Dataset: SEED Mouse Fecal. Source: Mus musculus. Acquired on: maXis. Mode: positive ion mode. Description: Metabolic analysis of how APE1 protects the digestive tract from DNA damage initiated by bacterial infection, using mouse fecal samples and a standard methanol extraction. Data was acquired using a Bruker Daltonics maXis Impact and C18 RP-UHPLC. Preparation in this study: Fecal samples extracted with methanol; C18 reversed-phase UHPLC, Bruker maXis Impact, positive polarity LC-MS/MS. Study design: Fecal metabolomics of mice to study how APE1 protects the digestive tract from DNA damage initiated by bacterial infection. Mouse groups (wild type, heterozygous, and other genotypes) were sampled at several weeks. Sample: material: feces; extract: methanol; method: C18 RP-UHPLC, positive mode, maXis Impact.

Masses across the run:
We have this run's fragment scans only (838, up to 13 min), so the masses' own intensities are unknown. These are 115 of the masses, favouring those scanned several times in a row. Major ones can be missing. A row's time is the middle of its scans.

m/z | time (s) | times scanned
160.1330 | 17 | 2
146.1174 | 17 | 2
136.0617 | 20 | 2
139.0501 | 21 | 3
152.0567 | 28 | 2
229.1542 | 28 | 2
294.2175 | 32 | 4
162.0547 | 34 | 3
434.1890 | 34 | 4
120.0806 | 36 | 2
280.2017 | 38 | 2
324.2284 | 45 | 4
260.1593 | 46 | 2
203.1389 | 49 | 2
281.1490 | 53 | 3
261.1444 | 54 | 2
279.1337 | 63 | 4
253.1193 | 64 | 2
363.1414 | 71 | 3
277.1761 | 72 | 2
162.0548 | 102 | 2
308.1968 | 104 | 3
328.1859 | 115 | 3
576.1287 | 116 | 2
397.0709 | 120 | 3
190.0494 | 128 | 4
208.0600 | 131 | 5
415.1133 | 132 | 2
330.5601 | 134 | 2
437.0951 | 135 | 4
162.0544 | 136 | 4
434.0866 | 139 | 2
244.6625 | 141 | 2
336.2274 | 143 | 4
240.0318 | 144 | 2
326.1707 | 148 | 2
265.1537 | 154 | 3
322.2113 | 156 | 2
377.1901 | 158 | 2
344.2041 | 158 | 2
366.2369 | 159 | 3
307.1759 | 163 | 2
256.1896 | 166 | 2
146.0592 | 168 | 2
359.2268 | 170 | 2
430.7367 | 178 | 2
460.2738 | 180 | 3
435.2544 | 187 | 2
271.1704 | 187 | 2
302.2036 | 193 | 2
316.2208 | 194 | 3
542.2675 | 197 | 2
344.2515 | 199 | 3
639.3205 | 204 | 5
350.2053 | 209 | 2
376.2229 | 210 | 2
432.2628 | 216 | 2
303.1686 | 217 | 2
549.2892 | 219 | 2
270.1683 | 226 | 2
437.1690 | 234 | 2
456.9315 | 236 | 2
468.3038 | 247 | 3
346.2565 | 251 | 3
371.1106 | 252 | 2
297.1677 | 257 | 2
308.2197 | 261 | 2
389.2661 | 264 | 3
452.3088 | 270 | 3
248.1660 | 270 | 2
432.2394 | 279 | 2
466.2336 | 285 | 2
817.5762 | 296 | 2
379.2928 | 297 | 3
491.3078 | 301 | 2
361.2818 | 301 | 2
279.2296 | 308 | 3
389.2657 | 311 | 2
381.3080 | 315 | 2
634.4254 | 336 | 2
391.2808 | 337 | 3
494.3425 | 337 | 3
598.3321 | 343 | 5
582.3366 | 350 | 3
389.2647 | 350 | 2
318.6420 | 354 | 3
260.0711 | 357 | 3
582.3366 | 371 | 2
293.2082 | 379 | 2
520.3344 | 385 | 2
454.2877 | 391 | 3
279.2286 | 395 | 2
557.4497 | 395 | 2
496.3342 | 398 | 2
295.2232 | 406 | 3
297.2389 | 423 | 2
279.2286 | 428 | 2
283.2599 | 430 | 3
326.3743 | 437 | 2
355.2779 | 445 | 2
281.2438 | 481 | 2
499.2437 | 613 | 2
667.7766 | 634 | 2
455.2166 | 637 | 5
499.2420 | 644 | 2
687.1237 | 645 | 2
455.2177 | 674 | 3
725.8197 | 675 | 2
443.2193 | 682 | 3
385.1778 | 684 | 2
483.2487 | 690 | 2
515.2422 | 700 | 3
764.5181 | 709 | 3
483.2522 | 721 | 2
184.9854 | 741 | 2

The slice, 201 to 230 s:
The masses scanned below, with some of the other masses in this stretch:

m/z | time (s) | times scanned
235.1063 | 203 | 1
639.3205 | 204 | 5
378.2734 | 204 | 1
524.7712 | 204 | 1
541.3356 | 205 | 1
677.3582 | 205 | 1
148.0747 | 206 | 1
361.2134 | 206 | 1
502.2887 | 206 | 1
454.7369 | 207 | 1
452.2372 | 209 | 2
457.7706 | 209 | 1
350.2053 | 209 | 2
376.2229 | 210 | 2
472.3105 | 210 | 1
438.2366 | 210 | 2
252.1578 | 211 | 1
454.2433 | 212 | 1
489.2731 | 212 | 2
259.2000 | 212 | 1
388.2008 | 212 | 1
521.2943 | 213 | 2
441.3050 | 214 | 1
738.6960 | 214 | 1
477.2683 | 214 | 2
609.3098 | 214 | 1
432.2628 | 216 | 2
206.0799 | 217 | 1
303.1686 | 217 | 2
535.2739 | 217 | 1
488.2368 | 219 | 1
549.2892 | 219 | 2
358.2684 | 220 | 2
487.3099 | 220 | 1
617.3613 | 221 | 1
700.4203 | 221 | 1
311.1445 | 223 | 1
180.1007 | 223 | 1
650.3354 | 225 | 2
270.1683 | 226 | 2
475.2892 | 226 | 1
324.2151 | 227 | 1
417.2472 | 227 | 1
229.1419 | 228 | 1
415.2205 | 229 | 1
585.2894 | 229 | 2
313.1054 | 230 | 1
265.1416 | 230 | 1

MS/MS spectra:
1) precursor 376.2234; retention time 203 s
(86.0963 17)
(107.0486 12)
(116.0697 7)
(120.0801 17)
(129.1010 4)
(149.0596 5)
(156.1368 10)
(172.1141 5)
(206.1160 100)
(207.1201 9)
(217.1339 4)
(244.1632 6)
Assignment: Likely formula C17H33N3O4S ([M+H]+, ion C17H34N3O4S+). A better scan would help confirm this.
Fragment ions:
244.1632 C11H22N3O3+
206.1160 C12H16NO2+
172.1141 C9H18NS+
156.1368 C9H18NO+
149.0596 C9H9O2+
129.1010 C6H13N2O+
120.0801 C8H10N+
116.0697 C5H10NO2+
107.0486 C7H7O+
86.0963 C5H12N+

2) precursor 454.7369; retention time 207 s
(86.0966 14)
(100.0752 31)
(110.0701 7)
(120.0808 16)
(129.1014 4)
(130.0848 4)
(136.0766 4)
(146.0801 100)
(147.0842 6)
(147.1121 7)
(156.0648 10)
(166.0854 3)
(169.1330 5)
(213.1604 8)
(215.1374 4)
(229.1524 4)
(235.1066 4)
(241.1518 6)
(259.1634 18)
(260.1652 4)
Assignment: Fragments with one fitting formula: 146.0801 C6H12NO3+, 86.0966 C5H12N+. Formula: undetermined. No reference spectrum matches.

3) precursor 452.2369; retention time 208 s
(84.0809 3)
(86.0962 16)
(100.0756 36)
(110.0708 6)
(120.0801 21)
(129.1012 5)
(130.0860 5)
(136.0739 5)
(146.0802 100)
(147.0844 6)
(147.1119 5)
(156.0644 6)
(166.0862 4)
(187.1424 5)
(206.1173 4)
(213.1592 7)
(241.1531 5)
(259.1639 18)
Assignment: Likely formula C22H33N3O7 ([M+H]+, ion C22H34N3O7+).
Fragment ions:
259.1639 C12H23N2O4+
241.1531 C12H21N2O3+
213.1592 C11H21N2O2+
206.1173 C12H16NO2+
187.1424 C9H19N2O2+
156.0644 C7H10NO3+
147.1119 C6H15N2O2+
146.0802 C6H12NO3+
136.0739 C8H10NO+
130.0860 C6H12NO2+
129.1012 C6H13N2O+
120.0801 C8H10N+
110.0708 C5H8N3+
100.0756 C5H10NO+
86.0962 C5H12N+

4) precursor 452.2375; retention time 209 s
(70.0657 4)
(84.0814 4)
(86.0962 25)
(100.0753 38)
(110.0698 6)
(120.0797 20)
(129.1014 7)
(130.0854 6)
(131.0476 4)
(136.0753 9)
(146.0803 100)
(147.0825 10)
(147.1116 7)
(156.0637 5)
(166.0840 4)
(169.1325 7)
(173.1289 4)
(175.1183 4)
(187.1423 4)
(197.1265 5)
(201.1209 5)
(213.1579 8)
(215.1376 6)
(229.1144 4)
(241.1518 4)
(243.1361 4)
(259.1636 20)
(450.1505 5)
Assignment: Likely formula C22H33N3O7 ([M+H]+, ion C22H34N3O7+).
Fragment ions:
259.1636 C12H23N2O4+
241.1518 C12H21N2O3+
215.1376 C10H19N2O3+
213.1579 C11H21N2O2+
201.1209 C9H17N2O3+
197.1265 C10H17N2O2+
187.1423 C9H19N2O2+
169.1325 C9H17N2O+
156.0637 C7H10NO3+
147.1116 C6H15N2O2+
146.0803 C6H12NO3+
136.0753 C8H10NO+
131.0476 C9H7O+
130.0854 C6H12NO2+
129.1014 C6H13N2O+
120.0797 C8H10N+
110.0698 C5H8N3+
100.0753 C5H10NO+
86.0962 C5H12N+
84.0814 C5H10N+
70.0657 C4H8N+

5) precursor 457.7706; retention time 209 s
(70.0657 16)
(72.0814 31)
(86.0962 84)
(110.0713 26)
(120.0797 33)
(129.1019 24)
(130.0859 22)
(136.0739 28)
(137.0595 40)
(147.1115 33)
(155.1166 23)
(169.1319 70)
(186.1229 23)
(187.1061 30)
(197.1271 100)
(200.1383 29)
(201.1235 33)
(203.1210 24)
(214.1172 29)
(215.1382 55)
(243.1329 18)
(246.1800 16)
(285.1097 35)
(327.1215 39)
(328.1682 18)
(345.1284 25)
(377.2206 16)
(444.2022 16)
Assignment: Fragments with one fitting formula: 86.0962 C5H12N+, 72.0814 C4H10N+, 70.0657 C4H8N+. Formula: undetermined. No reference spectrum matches.

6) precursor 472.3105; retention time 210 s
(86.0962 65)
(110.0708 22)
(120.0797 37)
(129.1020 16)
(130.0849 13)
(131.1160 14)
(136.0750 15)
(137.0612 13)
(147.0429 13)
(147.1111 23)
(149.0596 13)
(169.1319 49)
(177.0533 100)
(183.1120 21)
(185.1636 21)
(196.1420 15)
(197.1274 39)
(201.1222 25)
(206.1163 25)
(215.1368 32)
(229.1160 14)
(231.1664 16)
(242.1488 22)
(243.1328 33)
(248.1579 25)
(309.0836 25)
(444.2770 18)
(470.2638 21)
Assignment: Likely formula C22H41N5O6 ([M+H]+, ion C22H42N5O6+). A better scan would help confirm this.
Fragment ions:
444.2770 C20H38N5O6+ (C2H4 lost)
248.1579 C10H22N3O4+
243.1328 C11H19N2O4+
242.1488 C11H20N3O3+
231.1664 C11H23N2O3+
229.1160 C10H17N2O4+
215.1368 C10H19N2O3+
206.1163 C12H16NO2+
201.1222 C9H17N2O3+
197.1274 C10H17N2O2+
196.1420 C10H18N3O+
185.1636 C10H21N2O+
183.1120 C9H15N2O2+
177.0533 C10H9O3+
169.1319 C9H17N2O+
149.0596 C9H9O2+
147.1111 C6H15N2O2+
147.0429 C9H7O2+
136.0750 C8H10NO+
131.1160 C6H15N2O+
130.0849 C6H12NO2+
129.1020 C6H13N2O+
120.0797 C8H10N+
110.0708 C5H8N3+
86.0962 C5H12N+

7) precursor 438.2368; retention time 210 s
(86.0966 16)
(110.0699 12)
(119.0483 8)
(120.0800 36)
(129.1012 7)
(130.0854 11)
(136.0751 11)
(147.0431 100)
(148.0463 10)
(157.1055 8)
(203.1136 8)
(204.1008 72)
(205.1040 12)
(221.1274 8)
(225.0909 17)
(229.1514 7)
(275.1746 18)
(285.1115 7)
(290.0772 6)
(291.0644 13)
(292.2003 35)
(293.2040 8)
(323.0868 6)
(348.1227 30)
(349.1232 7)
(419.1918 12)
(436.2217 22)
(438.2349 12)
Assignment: Tentatively Dicoumaroyl Spermidine, O=C(C=Cc1ccc(O)cc1)NCCCCNCCCNC(=O)C=Cc1ccc(O)cc1 (C25H31N3O4, [M+H]+).
Structure candidates for C25H31N3O4 [M+H]+, most likely first:
Dicoumaroyl Spermidine, O=C(C=Cc1ccc(O)cc1)NCCCCNCCCNC(=O)C=Cc1ccc(O)cc1 (0.56)
O=C1CC(c2ccc(O)cc2)NCCCN(C(=O)C=Cc2ccc(O)cc2)CCCCN1 (0.14)
none of these (0.30)
Fragment ions:
438.2349 C25H32N3O4+ precursor
292.2003 C16H26N3O2+
285.1115 C17H17O4+
229.1514 C11H21N2O3+
225.0909 C15H13O2+
221.1274 C12H17N2O2+
204.1008 C12H14NO2+
147.0431 C9H7O2+
136.0751 C8H10NO+
130.0854 C6H12NO2+
129.1012 C6H13N2O+
120.0800 C8H10N+
119.0483 C8H7O+
110.0699 C5H8N3+
86.0966 C5H12N+

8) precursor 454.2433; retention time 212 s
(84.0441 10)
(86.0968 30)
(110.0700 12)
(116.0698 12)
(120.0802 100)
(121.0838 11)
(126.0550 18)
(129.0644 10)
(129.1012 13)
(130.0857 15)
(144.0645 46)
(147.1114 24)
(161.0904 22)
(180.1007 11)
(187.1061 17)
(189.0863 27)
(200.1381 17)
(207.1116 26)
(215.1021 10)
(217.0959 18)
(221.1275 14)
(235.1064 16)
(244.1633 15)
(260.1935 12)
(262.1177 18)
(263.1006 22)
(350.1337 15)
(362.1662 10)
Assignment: Ion formula probably C22H34N3O7+. The selected precursor is its M+2 isotope peak.

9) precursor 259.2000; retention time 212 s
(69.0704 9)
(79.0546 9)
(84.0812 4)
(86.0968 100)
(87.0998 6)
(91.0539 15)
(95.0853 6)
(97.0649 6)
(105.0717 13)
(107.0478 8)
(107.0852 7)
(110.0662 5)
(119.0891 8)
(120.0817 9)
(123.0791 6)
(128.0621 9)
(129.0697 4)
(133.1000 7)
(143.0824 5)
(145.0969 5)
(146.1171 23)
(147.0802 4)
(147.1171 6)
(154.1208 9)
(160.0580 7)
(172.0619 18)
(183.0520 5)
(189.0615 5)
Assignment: Likely formula C13H26N2O3 ([M+H]+, ion C13H27N2O3+). A better scan would help confirm this.
Fragment ions:
154.1208 C9H16NO+
147.1171 C11H15+
146.1171 C7H16NO2+
145.0969 C6H13N2O2+
143.0824 C6H11N2O2+
133.1000 C10H13+
129.0697 C10H9+
123.0791 C8H11O+
120.0817 C8H10N+
107.0852 C8H11+
107.0478 C7H7O+
97.0649 C6H9O+
95.0853 C7H11+
91.0539 C7H7+
86.0968 C5H12N+
84.0812 C5H10N+
79.0546 C6H7+
69.0704 C5H9+

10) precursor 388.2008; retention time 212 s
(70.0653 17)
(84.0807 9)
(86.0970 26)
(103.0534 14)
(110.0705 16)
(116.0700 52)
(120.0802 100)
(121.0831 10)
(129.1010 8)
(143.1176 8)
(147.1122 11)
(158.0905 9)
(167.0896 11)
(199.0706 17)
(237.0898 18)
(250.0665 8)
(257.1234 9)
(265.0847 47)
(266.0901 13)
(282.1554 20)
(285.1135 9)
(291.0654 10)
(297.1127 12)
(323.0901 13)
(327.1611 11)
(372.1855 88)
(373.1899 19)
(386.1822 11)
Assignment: Fragments with one fitting formula: 116.0700 C5H10NO2+, 86.0970 C5H12N+, 84.0807 C5H10N+, 70.0653 C4H8N+. Tentative formulas, best first: C24H26N3O2+, score 0.18. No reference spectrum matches.

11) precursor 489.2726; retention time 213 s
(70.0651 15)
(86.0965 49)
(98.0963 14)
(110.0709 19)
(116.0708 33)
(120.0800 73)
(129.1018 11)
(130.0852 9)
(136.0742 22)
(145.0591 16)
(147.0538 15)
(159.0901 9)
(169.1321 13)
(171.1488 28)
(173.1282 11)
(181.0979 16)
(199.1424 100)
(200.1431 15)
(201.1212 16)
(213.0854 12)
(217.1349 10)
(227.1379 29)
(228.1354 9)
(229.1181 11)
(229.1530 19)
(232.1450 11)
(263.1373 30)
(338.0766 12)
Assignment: Ion formula probably C25H37N4O6+.
Fragment ions:
263.1373 C14H19N2O3+
232.1450 C13H18N3O+
229.1530 C11H21N2O3+
229.1181 C10H17N2O4+
227.1379 C11H19N2O3+
213.0854 C9H13N2O4+
201.1212 C9H17N2O3+
199.1424 C10H19N2O2+
181.0979 C9H13N2O2+
173.1282 C8H17N2O2+
171.1488 C9H19N2O+
169.1321 C9H17N2O+
159.0901 C10H11N2+
147.0538 C8H7N2O+
145.0591 C5H9N2O3+
136.0742 C8H10NO+
130.0852 C6H12NO2+
129.1018 C6H13N2O+
120.0800 C8H10N+
116.0708 C5H10NO2+
110.0709 C5H8N3+
98.0963 C6H12N+
86.0965 C5H12N+
70.0651 C4H8N+

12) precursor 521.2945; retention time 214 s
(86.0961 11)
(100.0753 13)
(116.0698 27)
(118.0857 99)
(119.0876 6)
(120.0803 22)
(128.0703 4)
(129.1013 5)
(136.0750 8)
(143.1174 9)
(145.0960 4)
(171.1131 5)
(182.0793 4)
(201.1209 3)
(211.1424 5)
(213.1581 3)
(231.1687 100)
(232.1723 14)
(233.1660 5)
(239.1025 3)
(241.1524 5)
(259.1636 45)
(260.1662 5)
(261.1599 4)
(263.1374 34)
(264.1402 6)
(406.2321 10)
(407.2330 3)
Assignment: Likely formula C26H40N4O7 ([M+H]+, ion C26H41N4O7+).
Fragment ions:
406.2321 C21H32N3O5+
263.1374 C14H19N2O3+
259.1636 C12H23N2O4+
241.1524 C12H21N2O3+
233.1660 C14H21N2O+
231.1687 C11H23N2O3+
211.1424 C11H19N2O2+
182.0793 C9H12NO3+
171.1131 C8H15N2O2+
143.1174 C7H15N2O+
136.0750 C8H10NO+
129.1013 C6H13N2O+
128.0703 C6H10NO2+
120.0803 C8H10N+
118.0857 C5H12NO2+
116.0698 C5H10NO2+
100.0753 C5H10NO+
86.0961 C5H12N+

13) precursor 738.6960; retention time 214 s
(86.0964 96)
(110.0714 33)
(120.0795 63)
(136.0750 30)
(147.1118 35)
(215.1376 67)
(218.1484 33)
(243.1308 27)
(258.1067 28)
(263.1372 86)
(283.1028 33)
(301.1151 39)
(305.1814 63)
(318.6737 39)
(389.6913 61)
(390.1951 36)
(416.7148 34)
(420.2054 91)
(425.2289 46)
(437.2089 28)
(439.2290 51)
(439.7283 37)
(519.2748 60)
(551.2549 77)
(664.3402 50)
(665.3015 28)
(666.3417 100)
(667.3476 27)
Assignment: Fragments with one fitting formula: 86.0964 C5H12N+. Formula: undetermined. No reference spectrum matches.

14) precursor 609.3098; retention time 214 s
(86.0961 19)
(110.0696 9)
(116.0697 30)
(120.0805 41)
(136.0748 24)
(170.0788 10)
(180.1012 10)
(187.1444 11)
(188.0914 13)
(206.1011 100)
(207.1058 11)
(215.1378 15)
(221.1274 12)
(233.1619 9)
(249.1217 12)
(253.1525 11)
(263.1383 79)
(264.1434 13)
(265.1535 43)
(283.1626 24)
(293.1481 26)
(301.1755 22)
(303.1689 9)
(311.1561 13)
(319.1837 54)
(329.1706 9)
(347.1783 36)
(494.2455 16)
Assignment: Likely formula C29H44N4O10 ([M+H]+, ion C29H45N4O10+).
Fragment ions:
494.2455 C24H36N3O8+
319.1837 C14H27N2O6+
303.1689 C17H23N2O3+
293.1481 C15H21N2O4+
265.1535 C14H21N2O3+
263.1383 C14H19N2O3+
253.1525 C13H21N2O3+
249.1217 C13H17N2O3+
221.1274 C12H17N2O2+
215.1378 C10H19N2O3+
206.1011 C8H16NO5+
188.0914 C8H14NO4+
187.1444 C9H19N2O2+
180.1012 C10H14NO2+
136.0748 C8H10NO+
120.0805 C8H10N+
116.0697 C5H10NO2+
110.0696 C5H8N3+
86.0961 C5H12N+

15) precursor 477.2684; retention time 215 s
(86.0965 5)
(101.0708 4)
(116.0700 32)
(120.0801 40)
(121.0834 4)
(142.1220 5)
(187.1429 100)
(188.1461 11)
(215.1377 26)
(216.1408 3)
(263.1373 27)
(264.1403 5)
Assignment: Likely formula C24H36N4O6 ([M+H]+, ion C24H37N4O6+). Class: Polypeptides.
Structure candidates for C24H36N4O6 [M+H]+, most likely first:
CCC(C)C(NC(=O)C(N)C(C)O)C(=O)NC(Cc1ccccc1)C(=O)N1CCCC1C(=O)O (in silico) (0.13)
CC(C)CC(NC(=O)C(N)C(C)O)C(=O)NC(Cc1ccccc1)C(=O)N1CCCC1C(=O)O (in silico) (0.08)
none of these (0.79)
Fragment ions:
263.1373 C14H19N2O3+
215.1377 C10H19N2O3+
187.1429 C9H19N2O2+
142.1220 C8H16NO+
120.0801 C8H10N+
116.0700 C5H10NO2+
101.0708 C4H9N2O+
86.0965 C5H12N+

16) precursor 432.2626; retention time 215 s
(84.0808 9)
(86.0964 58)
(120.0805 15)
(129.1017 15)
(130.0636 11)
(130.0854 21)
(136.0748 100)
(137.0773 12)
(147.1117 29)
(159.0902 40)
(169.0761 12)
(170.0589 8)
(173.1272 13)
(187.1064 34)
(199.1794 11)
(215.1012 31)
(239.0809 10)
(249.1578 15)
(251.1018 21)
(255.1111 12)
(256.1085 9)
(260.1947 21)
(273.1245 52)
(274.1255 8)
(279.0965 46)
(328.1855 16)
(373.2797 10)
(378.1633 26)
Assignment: Fragments with one fitting formula: 86.0964 C5H12N+, 84.0808 C5H10N+. Formula: undetermined. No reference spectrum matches.

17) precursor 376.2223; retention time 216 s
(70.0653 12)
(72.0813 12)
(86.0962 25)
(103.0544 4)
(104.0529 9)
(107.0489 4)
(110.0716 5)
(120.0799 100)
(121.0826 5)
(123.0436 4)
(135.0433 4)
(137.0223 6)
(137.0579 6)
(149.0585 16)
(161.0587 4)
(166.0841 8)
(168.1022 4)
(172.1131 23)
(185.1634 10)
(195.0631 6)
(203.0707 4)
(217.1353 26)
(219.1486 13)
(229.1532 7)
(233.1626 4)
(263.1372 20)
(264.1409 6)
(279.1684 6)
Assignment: Ion formula probably C17H34N3O4S+. A better scan would help confirm this.
Fragment ions:
279.1684 C15H23N2O3+
229.1532 C11H21N2O3+
217.1353 C10H21N2OS+
195.0631 C10H11O4+
185.1634 C10H21N2O+
168.1022 C9H14NO2+
166.0841 C9H12NO2+
149.0585 C9H9O2+
137.0579 C8H9O2+
137.0223 C7H5O3+
120.0799 C8H10N+
110.0716 C5H8N3+
104.0529 C4H10NS+
86.0962 C5H12N+
72.0813 C4H10N+
70.0653 C4H8N+

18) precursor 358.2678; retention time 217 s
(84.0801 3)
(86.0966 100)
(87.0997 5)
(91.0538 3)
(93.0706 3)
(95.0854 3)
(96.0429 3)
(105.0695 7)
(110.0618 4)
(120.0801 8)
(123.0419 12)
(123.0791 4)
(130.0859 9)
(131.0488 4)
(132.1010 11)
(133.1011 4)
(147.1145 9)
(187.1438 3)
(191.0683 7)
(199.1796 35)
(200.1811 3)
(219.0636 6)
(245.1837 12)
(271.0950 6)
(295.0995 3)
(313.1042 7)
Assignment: Tentatively Leu-leu-leu, CC(C)CC(N)C(=O)NC(CC(C)C)C(=O)NC(CC(C)C)C(=O)O or a related isomer (C18H35N3O4, [M+H]+).
Structure candidates for C18H35N3O4 [M+H]+, most likely first:
Leu-leu-leu, CC(C)CC(N)C(=O)NC(CC(C)C)C(=O)NC(CC(C)C)C(=O)O (0.19)
Ile-Ile-Ile, CCC(C)C(N)C(=O)NC(C(=O)NC(C(=O)O)C(C)CC)C(C)CC (0.05)
none of these (0.76)
Fragment ions:
245.1837 C12H25N2O3+
199.1796 C11H23N2O+
191.0683 C11H11O3+
147.1145 C11H15+
133.1011 C10H13+
132.1010 C6H14NO2+
130.0859 C6H12NO2+
120.0801 C8H10N+
105.0695 C8H9+
86.0966 C5H12N+

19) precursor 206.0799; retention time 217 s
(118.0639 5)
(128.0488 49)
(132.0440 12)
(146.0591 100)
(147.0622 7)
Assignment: Tentatively Methyl oxindole-3-acetate, COC(=O)CC1C(=O)Nc2ccccc21 (C11H11NO3, [M+H]+).
Structure candidates for C11H11NO3 [M+H]+, most likely first:
Methyl oxindole-3-acetate, COC(=O)CC1C(=O)Nc2ccccc21 (0.70)
2-(4-oxo-2,3-dihydro-1H-quinolin-2-yl)acetic acid, O=C(O)CC1CC(=O)c2ccccc2N1 (0.04)
none of these (0.26)
Fragment ions:
146.0591 C9H8NO+ (C2H4O2 lost)
132.0440 C8H6NO+ (C3H6O2 lost)
128.0488 C9H6N+ (C2H6O3 lost)
118.0639 C8H8N+ (C3H4O3 lost)

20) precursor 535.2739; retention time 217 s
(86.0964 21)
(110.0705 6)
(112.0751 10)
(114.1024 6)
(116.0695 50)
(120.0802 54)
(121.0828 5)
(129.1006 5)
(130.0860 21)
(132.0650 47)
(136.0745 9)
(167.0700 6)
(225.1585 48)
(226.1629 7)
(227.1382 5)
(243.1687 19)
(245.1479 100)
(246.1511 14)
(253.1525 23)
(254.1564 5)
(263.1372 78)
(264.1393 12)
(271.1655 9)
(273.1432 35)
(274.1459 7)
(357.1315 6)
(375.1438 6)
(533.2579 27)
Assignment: Likely formula C26H38N4O8 ([M+H]+, ion C26H39N4O8+). A better scan would help confirm this.
Fragment ions:
375.1438 C20H23O7+
357.1315 C20H21O6+
273.1432 C12H21N2O5+
263.1372 C14H19N2O3+
253.1525 C13H21N2O3+
245.1479 C11H21N2O4+
243.1687 C12H23N2O3+
227.1382 C11H19N2O3+
225.1585 C12H21N2O2+
167.0700 C9H11O3+
136.0745 C8H10NO+
132.0650 C5H10NO3+
130.0860 C6H12NO2+
129.1006 C6H13N2O+
120.0802 C8H10N+
116.0695 C5H10NO2+
114.1024 C5H12N3+
112.0751 C6H10NO+
110.0705 C5H8N3+
86.0964 C5H12N+

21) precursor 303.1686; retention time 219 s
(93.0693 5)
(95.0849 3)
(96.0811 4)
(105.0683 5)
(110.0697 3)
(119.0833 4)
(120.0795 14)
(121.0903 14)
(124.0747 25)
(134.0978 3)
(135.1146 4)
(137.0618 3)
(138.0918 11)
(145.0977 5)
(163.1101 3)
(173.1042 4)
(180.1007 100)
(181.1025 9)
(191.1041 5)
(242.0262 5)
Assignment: Ion formula C17H23N2O3+; adduct and structure open.
Fragment ions:
191.1041 C12H15O2+
180.1007 C10H14NO2+
145.0977 C6H13N2O2+
138.0918 C8H12NO+
124.0747 C7H10NO+
120.0795 C8H10N+
119.0833 C9H11+
105.0683 C8H9+
93.0693 C7H9+

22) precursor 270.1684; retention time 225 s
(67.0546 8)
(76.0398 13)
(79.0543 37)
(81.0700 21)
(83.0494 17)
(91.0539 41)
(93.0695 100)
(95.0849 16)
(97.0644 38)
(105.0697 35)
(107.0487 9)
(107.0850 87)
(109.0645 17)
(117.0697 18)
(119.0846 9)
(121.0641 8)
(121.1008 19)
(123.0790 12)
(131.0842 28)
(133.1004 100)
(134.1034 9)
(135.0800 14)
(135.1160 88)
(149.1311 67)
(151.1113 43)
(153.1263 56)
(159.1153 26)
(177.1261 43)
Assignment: Likely formula C14H23NO4 ([M+H]+, ion C14H24NO4+).
Structure candidates for C14H23NO4 [M+H]+, most likely first:
CCCCCC1C(=O)CCC1CC(=O)NCC(=O)O (in silico) (0.12)
none of these (0.88)
Fragment ions:
177.1261 C12H17O+ (C2H7NO3 lost)
159.1153 C12H15+
153.1263 C10H17O+
151.1113 C10H15O+
149.1311 C11H17+
135.1160 C10H15+
135.0800 C9H11O+
133.1004 C10H13+
131.0842 C10H11+
123.0790 C8H11O+
121.1008 C9H13+
121.0641 C8H9O+
119.0846 C9H11+
117.0697 C9H9+
109.0645 C7H9O+
107.0850 C8H11+
107.0487 C7H7O+
105.0697 C8H9+
97.0644 C6H9O+
95.0849 C7H11+
93.0695 C7H9+
91.0539 C7H7+
83.0494 C5H7O+
81.0700 C6H9+
79.0543 C6H7+
76.0398 C2H6NO2+
67.0546 C5H7+

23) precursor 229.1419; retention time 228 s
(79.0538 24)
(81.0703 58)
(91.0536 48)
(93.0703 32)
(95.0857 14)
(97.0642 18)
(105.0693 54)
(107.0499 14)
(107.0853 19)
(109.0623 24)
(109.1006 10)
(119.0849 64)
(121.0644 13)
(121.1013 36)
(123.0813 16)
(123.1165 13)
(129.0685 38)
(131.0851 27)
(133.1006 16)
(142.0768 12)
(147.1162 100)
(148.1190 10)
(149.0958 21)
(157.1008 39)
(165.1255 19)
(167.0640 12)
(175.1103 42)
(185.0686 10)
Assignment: Likely formula C12H20O4 ([M+H]+, ion C12H21O4+).
Fragment ions:
175.1103 C12H15O+ (3 H2O lost)
165.1255 C11H17O+ (CH2O2 + H2O lost)
157.1008 C12H13+
149.0958 C10H13O+
147.1162 C11H15+
133.1006 C10H13+
131.0851 C10H11+
129.0685 C10H9+
123.1165 C9H15+
123.0813 C8H11O+
121.1013 C9H13+
121.0644 C8H9O+
119.0849 C9H11+
109.1006 C8H13+
109.0623 C7H9O+
107.0853 C8H11+
107.0499 C7H7O+
105.0693 C8H9+
97.0642 C6H9O+
95.0857 C7H11+
93.0703 C7H9+
91.0536 C7H7+
81.0703 C6H9+
79.0538 C6H7+

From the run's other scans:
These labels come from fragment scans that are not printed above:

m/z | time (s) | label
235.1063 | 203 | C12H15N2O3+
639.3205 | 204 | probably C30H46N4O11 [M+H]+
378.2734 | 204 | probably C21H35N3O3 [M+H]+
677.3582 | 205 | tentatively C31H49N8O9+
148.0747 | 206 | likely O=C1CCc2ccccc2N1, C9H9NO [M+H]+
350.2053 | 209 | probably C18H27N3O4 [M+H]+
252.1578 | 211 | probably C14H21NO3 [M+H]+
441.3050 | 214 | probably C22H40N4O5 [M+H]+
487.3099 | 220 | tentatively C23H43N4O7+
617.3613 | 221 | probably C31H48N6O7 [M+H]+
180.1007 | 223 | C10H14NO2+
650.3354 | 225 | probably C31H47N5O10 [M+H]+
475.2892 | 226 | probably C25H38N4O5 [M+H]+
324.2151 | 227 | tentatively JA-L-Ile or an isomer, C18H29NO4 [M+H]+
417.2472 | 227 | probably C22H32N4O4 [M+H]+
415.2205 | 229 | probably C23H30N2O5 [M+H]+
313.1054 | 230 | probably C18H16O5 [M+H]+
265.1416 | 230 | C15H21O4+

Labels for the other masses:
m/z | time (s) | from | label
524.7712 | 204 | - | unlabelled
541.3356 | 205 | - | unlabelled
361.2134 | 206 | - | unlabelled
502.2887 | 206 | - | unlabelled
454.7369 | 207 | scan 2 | unlabelled
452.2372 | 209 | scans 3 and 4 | probably C22H33N3O7 [M+H]+
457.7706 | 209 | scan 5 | unlabelled
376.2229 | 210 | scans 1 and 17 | probably C17H33N3O4S [M+H]+
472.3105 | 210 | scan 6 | probably C22H41N5O6 [M+H]+
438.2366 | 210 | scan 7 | tentatively Dicoumaroyl Spermidine, C25H31N3O4 [M+H]+
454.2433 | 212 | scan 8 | perhaps an isotope peak of C22H34N3O7+
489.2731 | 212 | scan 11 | tentatively C25H37N4O6+
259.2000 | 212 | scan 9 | probably C13H26N2O3 [M+H]+
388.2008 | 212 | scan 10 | unlabelled
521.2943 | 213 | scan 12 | probably C26H40N4O7 [M+H]+
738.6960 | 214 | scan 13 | unlabelled
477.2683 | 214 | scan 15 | probably C24H36N4O6 [M+H]+
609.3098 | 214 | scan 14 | probably C29H44N4O10 [M+H]+
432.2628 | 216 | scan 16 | unlabelled
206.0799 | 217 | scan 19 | tentatively Methyl oxindole-3-acetate, C11H11NO3 [M+H]+
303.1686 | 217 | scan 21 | C17H23N2O3+
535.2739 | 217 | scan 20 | probably C26H38N4O8 [M+H]+
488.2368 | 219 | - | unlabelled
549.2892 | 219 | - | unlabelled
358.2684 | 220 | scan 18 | tentatively Leu-leu-leu or an isomer, C18H35N3O4 [M+H]+
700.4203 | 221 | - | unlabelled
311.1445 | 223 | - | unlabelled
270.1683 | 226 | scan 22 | probably C14H23NO4 [M+H]+
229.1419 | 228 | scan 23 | probably C12H20O4 [M+H]+
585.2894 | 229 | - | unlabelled